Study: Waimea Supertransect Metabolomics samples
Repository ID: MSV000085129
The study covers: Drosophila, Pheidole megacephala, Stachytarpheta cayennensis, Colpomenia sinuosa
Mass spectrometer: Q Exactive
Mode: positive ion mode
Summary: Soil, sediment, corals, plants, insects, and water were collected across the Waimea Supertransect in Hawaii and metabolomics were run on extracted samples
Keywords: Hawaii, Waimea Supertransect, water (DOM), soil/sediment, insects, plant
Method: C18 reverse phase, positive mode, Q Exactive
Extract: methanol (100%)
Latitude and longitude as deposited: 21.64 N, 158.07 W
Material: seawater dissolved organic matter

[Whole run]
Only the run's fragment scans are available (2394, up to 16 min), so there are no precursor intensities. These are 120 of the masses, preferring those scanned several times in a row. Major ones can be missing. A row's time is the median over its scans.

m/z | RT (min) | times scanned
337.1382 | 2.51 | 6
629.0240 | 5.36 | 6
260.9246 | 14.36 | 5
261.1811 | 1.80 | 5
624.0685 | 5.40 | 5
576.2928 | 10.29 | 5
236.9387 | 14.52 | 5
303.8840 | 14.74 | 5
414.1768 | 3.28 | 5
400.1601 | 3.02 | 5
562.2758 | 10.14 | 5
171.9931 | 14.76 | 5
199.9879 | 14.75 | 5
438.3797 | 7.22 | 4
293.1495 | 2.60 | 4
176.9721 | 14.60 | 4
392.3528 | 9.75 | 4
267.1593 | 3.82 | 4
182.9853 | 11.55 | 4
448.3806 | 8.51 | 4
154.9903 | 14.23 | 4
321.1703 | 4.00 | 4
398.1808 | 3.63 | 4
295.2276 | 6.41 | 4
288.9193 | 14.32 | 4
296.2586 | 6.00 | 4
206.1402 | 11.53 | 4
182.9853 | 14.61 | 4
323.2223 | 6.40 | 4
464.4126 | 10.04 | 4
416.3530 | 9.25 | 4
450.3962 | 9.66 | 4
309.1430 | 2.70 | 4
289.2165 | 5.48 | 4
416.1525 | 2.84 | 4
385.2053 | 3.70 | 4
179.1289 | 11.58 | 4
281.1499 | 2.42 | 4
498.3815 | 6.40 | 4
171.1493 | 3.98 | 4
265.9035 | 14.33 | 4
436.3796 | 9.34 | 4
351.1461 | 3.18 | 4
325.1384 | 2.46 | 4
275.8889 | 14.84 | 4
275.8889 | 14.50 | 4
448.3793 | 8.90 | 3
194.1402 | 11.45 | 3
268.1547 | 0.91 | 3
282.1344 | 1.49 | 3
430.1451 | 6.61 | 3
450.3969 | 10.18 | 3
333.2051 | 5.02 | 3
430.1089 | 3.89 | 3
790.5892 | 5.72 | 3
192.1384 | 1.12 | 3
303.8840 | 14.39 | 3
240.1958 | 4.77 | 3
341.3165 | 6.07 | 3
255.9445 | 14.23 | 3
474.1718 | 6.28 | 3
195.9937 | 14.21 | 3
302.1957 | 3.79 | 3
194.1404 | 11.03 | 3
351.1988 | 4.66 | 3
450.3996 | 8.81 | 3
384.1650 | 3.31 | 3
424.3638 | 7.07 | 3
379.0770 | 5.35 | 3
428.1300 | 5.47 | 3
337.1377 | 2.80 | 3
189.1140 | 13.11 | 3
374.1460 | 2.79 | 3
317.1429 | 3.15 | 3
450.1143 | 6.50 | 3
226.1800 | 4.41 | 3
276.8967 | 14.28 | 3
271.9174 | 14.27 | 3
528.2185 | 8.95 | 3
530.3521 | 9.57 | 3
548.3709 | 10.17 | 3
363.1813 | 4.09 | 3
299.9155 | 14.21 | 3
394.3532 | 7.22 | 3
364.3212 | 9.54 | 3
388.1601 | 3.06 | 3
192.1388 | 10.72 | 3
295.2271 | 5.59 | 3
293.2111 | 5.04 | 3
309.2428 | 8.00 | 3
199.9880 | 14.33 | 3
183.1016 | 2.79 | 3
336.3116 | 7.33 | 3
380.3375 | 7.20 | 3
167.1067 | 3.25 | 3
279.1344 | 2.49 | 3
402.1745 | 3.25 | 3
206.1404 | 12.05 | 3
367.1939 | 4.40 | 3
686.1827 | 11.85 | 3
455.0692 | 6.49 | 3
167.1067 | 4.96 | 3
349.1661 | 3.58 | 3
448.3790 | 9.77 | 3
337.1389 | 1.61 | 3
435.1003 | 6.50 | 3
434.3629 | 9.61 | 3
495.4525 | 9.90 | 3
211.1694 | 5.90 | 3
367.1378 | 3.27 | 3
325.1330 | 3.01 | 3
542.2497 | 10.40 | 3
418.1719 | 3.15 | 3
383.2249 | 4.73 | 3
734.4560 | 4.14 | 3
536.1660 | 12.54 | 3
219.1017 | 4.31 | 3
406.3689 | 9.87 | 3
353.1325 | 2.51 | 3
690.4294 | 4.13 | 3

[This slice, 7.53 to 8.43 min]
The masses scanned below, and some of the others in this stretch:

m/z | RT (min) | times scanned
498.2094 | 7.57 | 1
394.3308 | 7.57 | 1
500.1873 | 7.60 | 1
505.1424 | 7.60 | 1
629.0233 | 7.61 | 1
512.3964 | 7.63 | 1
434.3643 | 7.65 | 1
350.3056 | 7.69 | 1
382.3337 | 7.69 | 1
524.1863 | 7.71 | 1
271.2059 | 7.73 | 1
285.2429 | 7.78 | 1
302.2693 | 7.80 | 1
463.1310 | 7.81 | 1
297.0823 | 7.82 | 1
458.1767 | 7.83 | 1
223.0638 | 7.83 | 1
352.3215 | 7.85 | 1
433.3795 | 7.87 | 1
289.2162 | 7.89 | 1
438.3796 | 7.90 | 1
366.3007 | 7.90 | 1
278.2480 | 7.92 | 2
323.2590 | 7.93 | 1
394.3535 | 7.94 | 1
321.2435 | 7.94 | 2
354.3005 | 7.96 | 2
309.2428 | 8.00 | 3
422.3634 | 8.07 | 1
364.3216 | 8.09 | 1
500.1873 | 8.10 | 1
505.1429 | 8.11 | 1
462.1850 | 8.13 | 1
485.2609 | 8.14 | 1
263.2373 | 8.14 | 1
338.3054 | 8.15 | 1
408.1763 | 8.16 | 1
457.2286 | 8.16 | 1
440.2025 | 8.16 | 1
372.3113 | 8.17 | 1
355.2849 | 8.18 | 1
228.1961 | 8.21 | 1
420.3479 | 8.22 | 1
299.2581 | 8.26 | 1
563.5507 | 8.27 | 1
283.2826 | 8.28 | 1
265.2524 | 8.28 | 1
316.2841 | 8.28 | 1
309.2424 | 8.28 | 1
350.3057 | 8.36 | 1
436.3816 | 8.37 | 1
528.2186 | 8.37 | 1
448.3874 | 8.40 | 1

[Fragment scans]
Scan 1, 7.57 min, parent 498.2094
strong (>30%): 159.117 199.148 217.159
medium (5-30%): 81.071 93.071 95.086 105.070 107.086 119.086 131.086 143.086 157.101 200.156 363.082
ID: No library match. Candidate ion formulas, none certain: C20H37NO11P+ 0.20. Low-mass fragments fit 159.117 C12H15+, 157.101 C12H13+, 143.086 C11H11+, 131.086 C10H11+, 119.086 C9H11+, 107.086 C8H11+, 105.070 C8H9+, 95.086 C7H11+, 93.071 C7H9+, 81.071 C6H9+.

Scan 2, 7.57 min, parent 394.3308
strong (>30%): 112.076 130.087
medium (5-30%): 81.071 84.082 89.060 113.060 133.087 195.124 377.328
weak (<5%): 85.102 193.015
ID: Likely formula C24H43NO3 ([M+H]+, ion C24H44NO3+).
Assigned peaks:
  130.087 = C6H12NO2+
  113.060 = C6H9O2+
  112.076 = C6H10NO+
  84.082 = C5H10N+
  81.071 = C6H9+

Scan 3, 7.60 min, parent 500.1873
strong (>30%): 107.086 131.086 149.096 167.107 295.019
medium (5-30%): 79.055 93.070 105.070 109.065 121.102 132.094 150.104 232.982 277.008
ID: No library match. Candidate ion formulas, none certain: C21H30N3O11+ 0.38. Low-mass fragments fit 131.086 C10H11+, 121.102 C9H13+, 109.065 C7H9O+, 107.086 C8H11+, 105.070 C8H9+, 93.070 C7H9+, 79.055 C6H7+.

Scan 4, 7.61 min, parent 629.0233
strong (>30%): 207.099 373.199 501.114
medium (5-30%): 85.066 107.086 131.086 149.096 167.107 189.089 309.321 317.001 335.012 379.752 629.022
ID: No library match. Formula: undetermined. Low-mass fragments fit 131.086 C10H11+, 107.086 C8H11+, 85.066 C5H9O+.

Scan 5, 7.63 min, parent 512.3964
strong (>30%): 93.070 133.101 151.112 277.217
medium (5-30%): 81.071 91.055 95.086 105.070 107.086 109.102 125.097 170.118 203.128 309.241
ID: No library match. Candidate ion formulas, none certain: C29H54NO6+ 0.64. If C29H54NO6+: fragments: 277.217 C18H29O2+, 203.128 C10H19O4+, 170.118 C9H16NO2+, 151.112 C10H15O+, 133.101 C10H13+, 125.097 C8H13O+, 109.102 C8H13+, 107.086 C8H11+, 105.070 C8H9+, 95.086 C7H11+, 93.070 C7H9+, 91.055 C7H7+, 81.071 C6H9+.

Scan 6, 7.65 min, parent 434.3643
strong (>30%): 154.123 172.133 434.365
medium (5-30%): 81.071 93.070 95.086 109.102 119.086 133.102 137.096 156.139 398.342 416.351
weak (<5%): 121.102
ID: Level 3: related to FA 18:2 amide of gamma-aminobutyric acid, with +C5H8 (+68.0626 Da). (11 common, 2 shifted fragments) So [M+H]+ of C27H47NO3. Treat the relationship as a lead only.
Assigned peaks:
  434.365 = C27H48NO3+ (precursor)
  172.133 = C9H18NO2+
  154.123 = C9H16NO+
  133.102 = C10H13+
  121.102 = C9H13+
  119.086 = C9H11+
  109.102 = C8H13+
  95.086 = C7H11+
  93.070 = C7H9+
  81.071 = C6H9+

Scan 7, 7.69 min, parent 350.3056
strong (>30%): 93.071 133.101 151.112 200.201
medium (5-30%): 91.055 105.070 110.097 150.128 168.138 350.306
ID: Ion formula C22H40NO2+; adduct and structure open.
Assigned peaks:
  350.306 = C22H40NO2+ (precursor)
  200.201 = C12H26NO+ loss of C10H14O
  168.138 = C10H18NO+ loss of C12H22O
  151.112 = C10H15O+ loss of C12H25NO
  150.128 = C10H16N+
  133.101 = C10H13+
  110.097 = C7H12N+
  105.070 = C8H9+
  93.071 = C7H9+
  91.055 = C7H7+

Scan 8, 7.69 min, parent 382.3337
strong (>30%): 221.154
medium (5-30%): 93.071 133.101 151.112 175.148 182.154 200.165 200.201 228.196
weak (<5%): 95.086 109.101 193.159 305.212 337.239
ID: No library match. Formula: undetermined. Low-mass fragments fit 133.101 C10H13+, 93.071 C7H9+.

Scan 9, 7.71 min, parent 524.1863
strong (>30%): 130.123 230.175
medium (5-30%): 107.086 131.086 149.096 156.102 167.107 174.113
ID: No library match. Candidate ion formulas, none certain: C35H26NO4+ 0.50. If C35H26NO4+: assigned ions: 149.096 C10H13O+, 131.086 C10H11+, 107.086 C8H11+.

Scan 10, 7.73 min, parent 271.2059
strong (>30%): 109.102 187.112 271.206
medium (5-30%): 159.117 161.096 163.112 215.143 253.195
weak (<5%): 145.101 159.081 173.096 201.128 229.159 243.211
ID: Ion formula C19H27O+; adduct and structure open.
Assigned peaks:
  271.206 = C19H27O+ (precursor)
  253.195 = C19H25+ loss of H2O
  243.211 = C18H27+ loss of CO
  229.159 = C16H21O+ loss of C3H6
  215.143 = C15H19O+ loss of C4H8
  201.128 = C14H17O+ loss of C5H10
  187.112 = C13H15O+ loss of C6H12
  173.096 = C12H13O+ loss of C7H14
  163.112 = C11H15O+ loss of C8H12
  161.096 = C11H13O+ loss of C8H14
  159.117 = C12H15+ loss of C7H12O
  159.081 = C11H11O+ loss of C8H16
  145.101 = C11H13+ loss of C8H14O
  109.102 = C8H13+ loss of C11H14O

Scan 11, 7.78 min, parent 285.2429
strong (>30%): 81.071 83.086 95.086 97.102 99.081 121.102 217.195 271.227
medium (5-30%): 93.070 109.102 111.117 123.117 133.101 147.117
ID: Likely formula C17H32O3 ([M+H]+, ion C17H33O3+).
Structure candidates for C17H32O3 [M+H]+, most likely first:
  methyl 12-oxohexadecanoate, CCCCC(=O)CCCCCCCCCCC(=O)OC, p=0.10
  methyl 11-oxohexadecanoate, CCCCCC(=O)CCCCCCCCCC(=O)OC, p=0.03
  other, p=0.87
Assigned peaks:
  271.227 = C16H31O3+ loss of CH2
  217.195 = C16H25+
  147.117 = C11H15+
  133.101 = C10H13+
  123.117 = C9H15+ loss of C8H18O3
  121.102 = C9H13+
  111.117 = C8H15+ loss of C9H18O3
  109.102 = C8H13+ loss of C9H20O3
  99.081 = C6H11O+ loss of C11H22O2
  97.102 = C7H13+ loss of C10H20O3
  95.086 = C7H11+ loss of C10H22O3
  93.070 = C7H9+
  83.086 = C6H11+
  81.071 = C6H9+

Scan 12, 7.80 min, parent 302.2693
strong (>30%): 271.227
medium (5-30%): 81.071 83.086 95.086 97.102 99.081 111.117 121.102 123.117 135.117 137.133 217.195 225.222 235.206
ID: Elutes with scan 11, and the two masses fit one molecule, C17H32O3, as [M+H]+ there and [M+NH4]+ here. That would make the ion C17H36NO3+.
Assigned peaks:
  271.227 = C16H31O3+ loss of CH5N
  235.206 = C16H27O+
  225.222 = C15H29O+ loss of C2H7NO2
  217.195 = C16H25+
  137.133 = C10H17+
  135.117 = C10H15+
  123.117 = C9H15+
  121.102 = C9H13+
  111.117 = C8H15+ loss of C9H21NO3
  99.081 = C6H11O+
  97.102 = C7H13+
  95.086 = C7H11+
  83.086 = C6H11+
  81.071 = C6H9+

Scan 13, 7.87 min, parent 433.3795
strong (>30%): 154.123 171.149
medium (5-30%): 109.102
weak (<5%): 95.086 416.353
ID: Ion formula C27H49N2O2+; adduct and structure open.
Assigned peaks:
  171.149 = C9H19N2O+
  154.123 = C9H16NO+
  109.102 = C8H13+

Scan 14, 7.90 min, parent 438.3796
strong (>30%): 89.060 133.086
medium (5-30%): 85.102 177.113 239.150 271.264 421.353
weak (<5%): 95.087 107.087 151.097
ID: Likely formula C23H48O6 ([M+NH4]+, ion C23H52NO6+). Likely class: Organooxygen compounds.
Assigned peaks:
  421.353 = C23H49O6+ loss of NH3
  239.150 = C10H23O6+ loss of C13H29N
  151.097 = C6H15O4+
  85.102 = C6H13+

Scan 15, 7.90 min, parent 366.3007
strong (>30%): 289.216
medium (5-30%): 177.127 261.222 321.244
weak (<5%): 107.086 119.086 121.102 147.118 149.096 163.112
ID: Ion formula C22H40NO3+; adduct and structure open.
Assigned peaks:
  321.244 = C20H33O3+ loss of C2H7N
  289.216 = C19H29O2+
  261.222 = C18H29O+ loss of C4H11NO2
  119.086 = C9H11+
  107.086 = C8H11+

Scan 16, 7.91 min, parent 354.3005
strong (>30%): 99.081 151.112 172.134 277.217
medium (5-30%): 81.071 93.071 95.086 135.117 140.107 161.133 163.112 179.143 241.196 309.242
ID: Ion formula C21H40NO3+; adduct and structure open.
Assigned peaks:
  277.217 = C18H29O2+
  241.196 = C18H25+
  179.143 = C12H19O+ loss of C9H21NO2
  172.134 = C9H18NO2+ loss of C12H22O
  163.112 = C11H15O+
  161.133 = C12H17+
  151.112 = C10H15O+
  140.107 = C8H14NO+
  135.117 = C10H15+
  99.081 = C6H11O+
  95.086 = C7H11+
  93.071 = C7H9+
  81.071 = C6H9+

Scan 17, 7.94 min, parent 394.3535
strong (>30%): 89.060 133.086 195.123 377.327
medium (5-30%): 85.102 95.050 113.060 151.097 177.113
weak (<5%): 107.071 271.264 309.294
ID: Likely formula C21H44O5 ([M+NH4]+, ion C21H48NO5+). Likely class: Organooxygen compounds.
Structure candidates for C21H44O5 [M+NH4]+, most likely first:
  2-[2-[2-(2-tridecoxyethoxy)ethoxy]ethoxy]ethanol, CCCCCCCCCCCCCOCCOCCOCCOCCO, p=0.22
  2-[2-[2-[2-(11-methyldodecoxy)ethoxy]ethoxy]ethoxy]ethanol, CC(C)CCCCCCCCCCOCCOCCOCCOCCO, p=0.11
  CCCCCCCCCC(C)CCOCCOCCOCCOCCO (in silico), p=0.03
  other, p=0.64
Assigned peaks:
  377.327 = C21H45O5+ loss of NH3
  195.123 = C8H19O5+ loss of C13H29N
  151.097 = C6H15O4+
  113.060 = C6H9O2+
  107.071 = C4H11O3+
  95.050 = C6H7O+
  85.102 = C6H13+

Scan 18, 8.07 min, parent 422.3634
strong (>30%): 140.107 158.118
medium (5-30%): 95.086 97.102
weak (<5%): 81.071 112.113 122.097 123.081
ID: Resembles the [M+H]+ spectrum of FA 18:1 amide of gamma-aminobutyric acid (m/z 368.3159); the precursor differs by +C4H6. 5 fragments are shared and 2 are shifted. Likely C26H47NO3, observed as [M+H]+. The formula is firmer than the structure.
Assigned peaks:
  158.118 = C8H16NO2+
  140.107 = C8H14NO+
  97.102 = C7H13+
  95.086 = C7H11+
  81.071 = C6H9+

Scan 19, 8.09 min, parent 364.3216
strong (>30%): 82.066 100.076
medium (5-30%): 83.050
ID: Ion formula C23H42NO2+; adduct and structure open.
Assigned peaks:
  100.076 = C5H10NO+
  83.050 = C5H7O+
  82.066 = C5H8N+

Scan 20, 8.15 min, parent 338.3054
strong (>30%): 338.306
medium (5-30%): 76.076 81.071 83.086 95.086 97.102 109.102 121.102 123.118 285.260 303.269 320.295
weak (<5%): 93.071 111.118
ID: Ion formula C21H40NO2+; adduct and structure open.
Assigned peaks:
  338.306 = C21H40NO2+ (precursor)
  303.269 = C21H35O+ loss of H2O + NH3
  285.260 = C21H33+ loss of 2 H2O + NH3
  123.118 = C9H15+
  121.102 = C9H13+
  111.118 = C8H15+
  109.102 = C8H13+
  97.102 = C7H13+
  95.086 = C7H11+
  93.071 = C7H9+
  83.086 = C6H11+
  81.071 = C6H9+
  76.076 = C3H10NO+

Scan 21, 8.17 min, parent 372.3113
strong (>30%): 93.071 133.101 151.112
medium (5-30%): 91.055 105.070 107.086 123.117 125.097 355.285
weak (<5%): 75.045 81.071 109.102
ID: Ion formula C21H42NO4+; adduct and structure open.
Assigned peaks:
  355.285 = C21H39O4+ loss of NH3
  151.112 = C10H15O+
  133.101 = C10H13+
  125.097 = C8H13O+
  123.117 = C9H15+
  107.086 = C8H11+
  105.070 = C8H9+
  93.071 = C7H9+
  91.055 = C7H7+
  81.071 = C6H9+
  75.045 = C3H7O2+

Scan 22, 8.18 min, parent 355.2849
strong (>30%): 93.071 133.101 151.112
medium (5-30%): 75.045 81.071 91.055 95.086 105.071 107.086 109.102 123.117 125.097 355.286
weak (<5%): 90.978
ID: Likely formula C21H38O4 ([M+H]+, ion C21H39O4+).
Assigned peaks:
  355.286 = C21H39O4+ (precursor)
  151.112 = C10H15O+
  133.101 = C10H13+
  125.097 = C8H13O+
  123.117 = C9H15+
  109.102 = C8H13+
  107.086 = C8H11+
  105.071 = C8H9+
  95.086 = C7H11+
  93.071 = C7H9+
  91.055 = C7H7+
  81.071 = C6H9+
  75.045 = C3H7O2+

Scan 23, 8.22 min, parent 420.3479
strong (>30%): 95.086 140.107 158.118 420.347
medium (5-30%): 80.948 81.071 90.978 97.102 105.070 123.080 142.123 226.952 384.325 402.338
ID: Likely formula C26H45NO3 ([M+H]+, ion C26H46NO3+).
Assigned peaks:
  420.347 = C26H46NO3+ (precursor)
  402.338 = C26H44NO2+ loss of H2O
  158.118 = C8H16NO2+
  142.123 = C8H16NO+
  140.107 = C8H14NO+
  123.080 = C8H11O+
  105.070 = C8H9+
  97.102 = C7H13+
  95.086 = C7H11+
  81.071 = C6H9+

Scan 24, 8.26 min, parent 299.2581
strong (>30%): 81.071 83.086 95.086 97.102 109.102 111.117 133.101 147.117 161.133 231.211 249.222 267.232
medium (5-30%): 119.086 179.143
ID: Ion formula C18H35O3+; adduct and structure open.
Assigned peaks:
  267.232 = C17H31O2+ loss of CH4O
  249.222 = C17H29O+
  231.211 = C17H27+
  161.133 = C12H17+
  147.117 = C11H15+
  133.101 = C10H13+
  119.086 = C9H11+
  111.117 = C8H15+ loss of C10H20O3
  109.102 = C8H13+ loss of C10H22O3
  97.102 = C7H13+
  95.086 = C7H11+
  83.086 = C6H11+
  81.071 = C6H9+

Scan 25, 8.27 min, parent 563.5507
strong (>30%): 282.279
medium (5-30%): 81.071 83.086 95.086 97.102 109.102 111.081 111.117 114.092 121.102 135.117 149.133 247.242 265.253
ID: Ion formula C36H71N2O2+; adduct and structure open. Likely class: Fatty Acyls.
Assigned peaks:
  282.279 = C18H36NO+
  265.253 = C18H33O+
  247.242 = C18H31+
  149.133 = C11H17+
  135.117 = C10H15+
  121.102 = C9H13+
  114.092 = C6H12NO+
  111.117 = C8H15+
  111.081 = C7H11O+
  109.102 = C8H13+
  97.102 = C7H13+
  95.086 = C7H11+
  83.086 = C6H11+
  81.071 = C6H9+

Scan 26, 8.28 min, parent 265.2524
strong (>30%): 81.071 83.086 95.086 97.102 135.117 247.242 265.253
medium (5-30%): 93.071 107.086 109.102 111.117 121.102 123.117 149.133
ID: Ion formula C18H33O+; adduct and structure open. Likely class: Fatty Acyls.
Assigned peaks:
  265.253 = C18H33O+ (precursor)
  247.242 = C18H31+ loss of H2O
  149.133 = C11H17+ loss of C7H16O
  135.117 = C10H15+ loss of C8H18O
  123.117 = C9H15+ loss of C9H18O
  121.102 = C9H13+ loss of C9H20O
  111.117 = C8H15+ loss of C10H18O
  109.102 = C8H13+ loss of C10H20O
  107.086 = C8H11+ loss of C10H22O
  97.102 = C7H13+ loss of C11H20O
  95.086 = C7H11+ loss of C11H22O
  93.071 = C7H9+ loss of C11H24O
  83.086 = C6H11+ loss of C12H22O
  81.071 = C6H9+ loss of C12H24O

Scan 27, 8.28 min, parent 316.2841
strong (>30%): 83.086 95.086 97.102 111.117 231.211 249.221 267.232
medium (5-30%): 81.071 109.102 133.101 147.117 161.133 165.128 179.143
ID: Ion formula C18H38NO3+; adduct and structure open.
Assigned peaks:
  267.232 = C17H31O2+
  249.221 = C17H29O+
  231.211 = C17H27+
  165.128 = C11H17O+
  161.133 = C12H17+
  147.117 = C11H15+
  133.101 = C10H13+
  111.117 = C8H15+
  109.102 = C8H13+
  97.102 = C7H13+
  95.086 = C7H11+
  83.086 = C6H11+
  81.071 = C6H9+

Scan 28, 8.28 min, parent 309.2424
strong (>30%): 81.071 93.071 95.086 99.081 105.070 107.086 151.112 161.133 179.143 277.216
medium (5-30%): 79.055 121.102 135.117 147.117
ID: Probably FA 18:3;O methyl ester, C19H32O3, as [M+H]+.
Assigned peaks:
  277.216 = C18H29O2+ loss of CH4O
  179.143 = C12H19O+ loss of C7H14O2
  161.133 = C12H17+ loss of C7H16O3
  151.112 = C10H15O+ loss of C9H18O2
  147.117 = C11H15+ loss of C8H18O3
  135.117 = C10H15+ loss of C9H18O3
  121.102 = C9H13+ loss of C10H20O3
  107.086 = C8H11+
  105.070 = C8H9+
  99.081 = C6H11O+
  95.086 = C7H11+
  93.071 = C7H9+
  81.071 = C6H9+
  79.055 = C6H7+

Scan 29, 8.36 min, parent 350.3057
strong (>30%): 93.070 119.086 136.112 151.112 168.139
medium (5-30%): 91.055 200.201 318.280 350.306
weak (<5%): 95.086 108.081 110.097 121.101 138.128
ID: Ion formula C22H40NO2+; adduct and structure open.
Assigned peaks:
  350.306 = C22H40NO2+ (precursor)
  318.280 = C21H36NO+ loss of CH4O
  200.201 = C12H26NO+ loss of C10H14O
  168.139 = C10H18NO+ loss of C12H22O
  151.112 = C10H15O+ loss of C12H25NO
  136.112 = C9H14N+
  121.101 = C9H13+
  119.086 = C9H11+
  108.081 = C7H10N+
  95.086 = C7H11+
  93.070 = C7H9+
  91.055 = C7H7+

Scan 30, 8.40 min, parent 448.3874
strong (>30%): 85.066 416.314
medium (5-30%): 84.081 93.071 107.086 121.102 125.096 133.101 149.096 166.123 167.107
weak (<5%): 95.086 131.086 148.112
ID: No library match. Formula: undetermined. Low-mass fragments fit 133.101 C10H13+, 125.096 C8H13O+, 121.102 C9H13+, 107.086 C8H11+, 93.071 C7H9+, 85.066 C5H9O+, 84.081 C5H10N+.

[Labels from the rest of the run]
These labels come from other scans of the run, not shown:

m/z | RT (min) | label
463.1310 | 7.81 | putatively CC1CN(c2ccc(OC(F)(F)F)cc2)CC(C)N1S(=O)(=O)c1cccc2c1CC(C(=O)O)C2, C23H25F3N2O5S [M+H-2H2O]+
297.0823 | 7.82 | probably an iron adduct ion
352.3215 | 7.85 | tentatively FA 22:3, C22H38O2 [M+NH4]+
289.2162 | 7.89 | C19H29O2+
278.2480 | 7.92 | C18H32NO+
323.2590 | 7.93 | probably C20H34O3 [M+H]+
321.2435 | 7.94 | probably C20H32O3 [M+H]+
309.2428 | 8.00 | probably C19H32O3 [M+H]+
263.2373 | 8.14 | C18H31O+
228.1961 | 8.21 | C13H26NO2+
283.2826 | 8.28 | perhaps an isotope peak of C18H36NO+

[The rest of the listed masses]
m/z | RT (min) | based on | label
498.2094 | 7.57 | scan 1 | not assigned
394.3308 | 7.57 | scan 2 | probably C24H43NO3 [M+H]+
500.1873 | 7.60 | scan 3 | not assigned
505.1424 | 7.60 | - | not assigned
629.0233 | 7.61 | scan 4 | not assigned
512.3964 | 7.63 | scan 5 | not assigned
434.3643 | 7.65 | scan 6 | probably C27H47NO3 [M+H]+
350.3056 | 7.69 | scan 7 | C22H40NO2+
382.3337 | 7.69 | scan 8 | not assigned
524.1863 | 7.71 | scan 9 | not assigned
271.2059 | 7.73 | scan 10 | C19H27O+
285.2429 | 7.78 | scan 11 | probably C17H32O3 [M+H]+
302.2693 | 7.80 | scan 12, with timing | probably [M+NH4]+ of the molecule that gives 285.2429 (C17H32O3)
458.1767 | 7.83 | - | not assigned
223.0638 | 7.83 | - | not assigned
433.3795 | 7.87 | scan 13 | C27H49N2O2+
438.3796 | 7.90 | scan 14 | probably C23H48O6 [M+NH4]+
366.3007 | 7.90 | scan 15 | C22H40NO3+
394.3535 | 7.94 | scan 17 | probably C21H44O5 [M+NH4]+
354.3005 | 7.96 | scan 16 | C21H40NO3+
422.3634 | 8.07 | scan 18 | probably C26H47NO3 [M+H]+
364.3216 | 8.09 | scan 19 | C23H42NO2+
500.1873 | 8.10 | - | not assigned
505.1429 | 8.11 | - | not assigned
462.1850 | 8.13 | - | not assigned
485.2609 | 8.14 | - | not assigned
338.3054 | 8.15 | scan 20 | C21H40NO2+
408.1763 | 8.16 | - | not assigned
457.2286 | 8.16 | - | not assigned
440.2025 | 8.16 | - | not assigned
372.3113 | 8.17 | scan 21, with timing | probably [M+NH4]+ of the molecule that gives 355.2849 (C21H38O4)
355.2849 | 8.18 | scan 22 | probably C21H38O4 [M+H]+
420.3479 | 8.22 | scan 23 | probably C26H45NO3 [M+H]+
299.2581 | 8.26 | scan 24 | C18H35O3+
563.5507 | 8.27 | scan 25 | C36H71N2O2+
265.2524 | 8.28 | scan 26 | C18H33O+
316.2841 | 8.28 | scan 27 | C18H38NO3+
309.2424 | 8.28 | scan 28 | likely FA 18:3;O methyl ester, C19H32O3 [M+H]+
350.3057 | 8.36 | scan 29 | C22H40NO2+
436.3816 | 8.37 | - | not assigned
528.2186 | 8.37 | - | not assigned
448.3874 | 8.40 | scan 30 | not assigned

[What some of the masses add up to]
- At 7.78 min, 2 masses probably come from one molecule, C17H32O3: 285.2429 [M+H]+ and 302.2693 [M+NH4]+.
- At 8.18 min, 2 masses probably come from one molecule, C21H38O4: 355.2849 [M+H]+ and 372.3113 [M+NH4]+.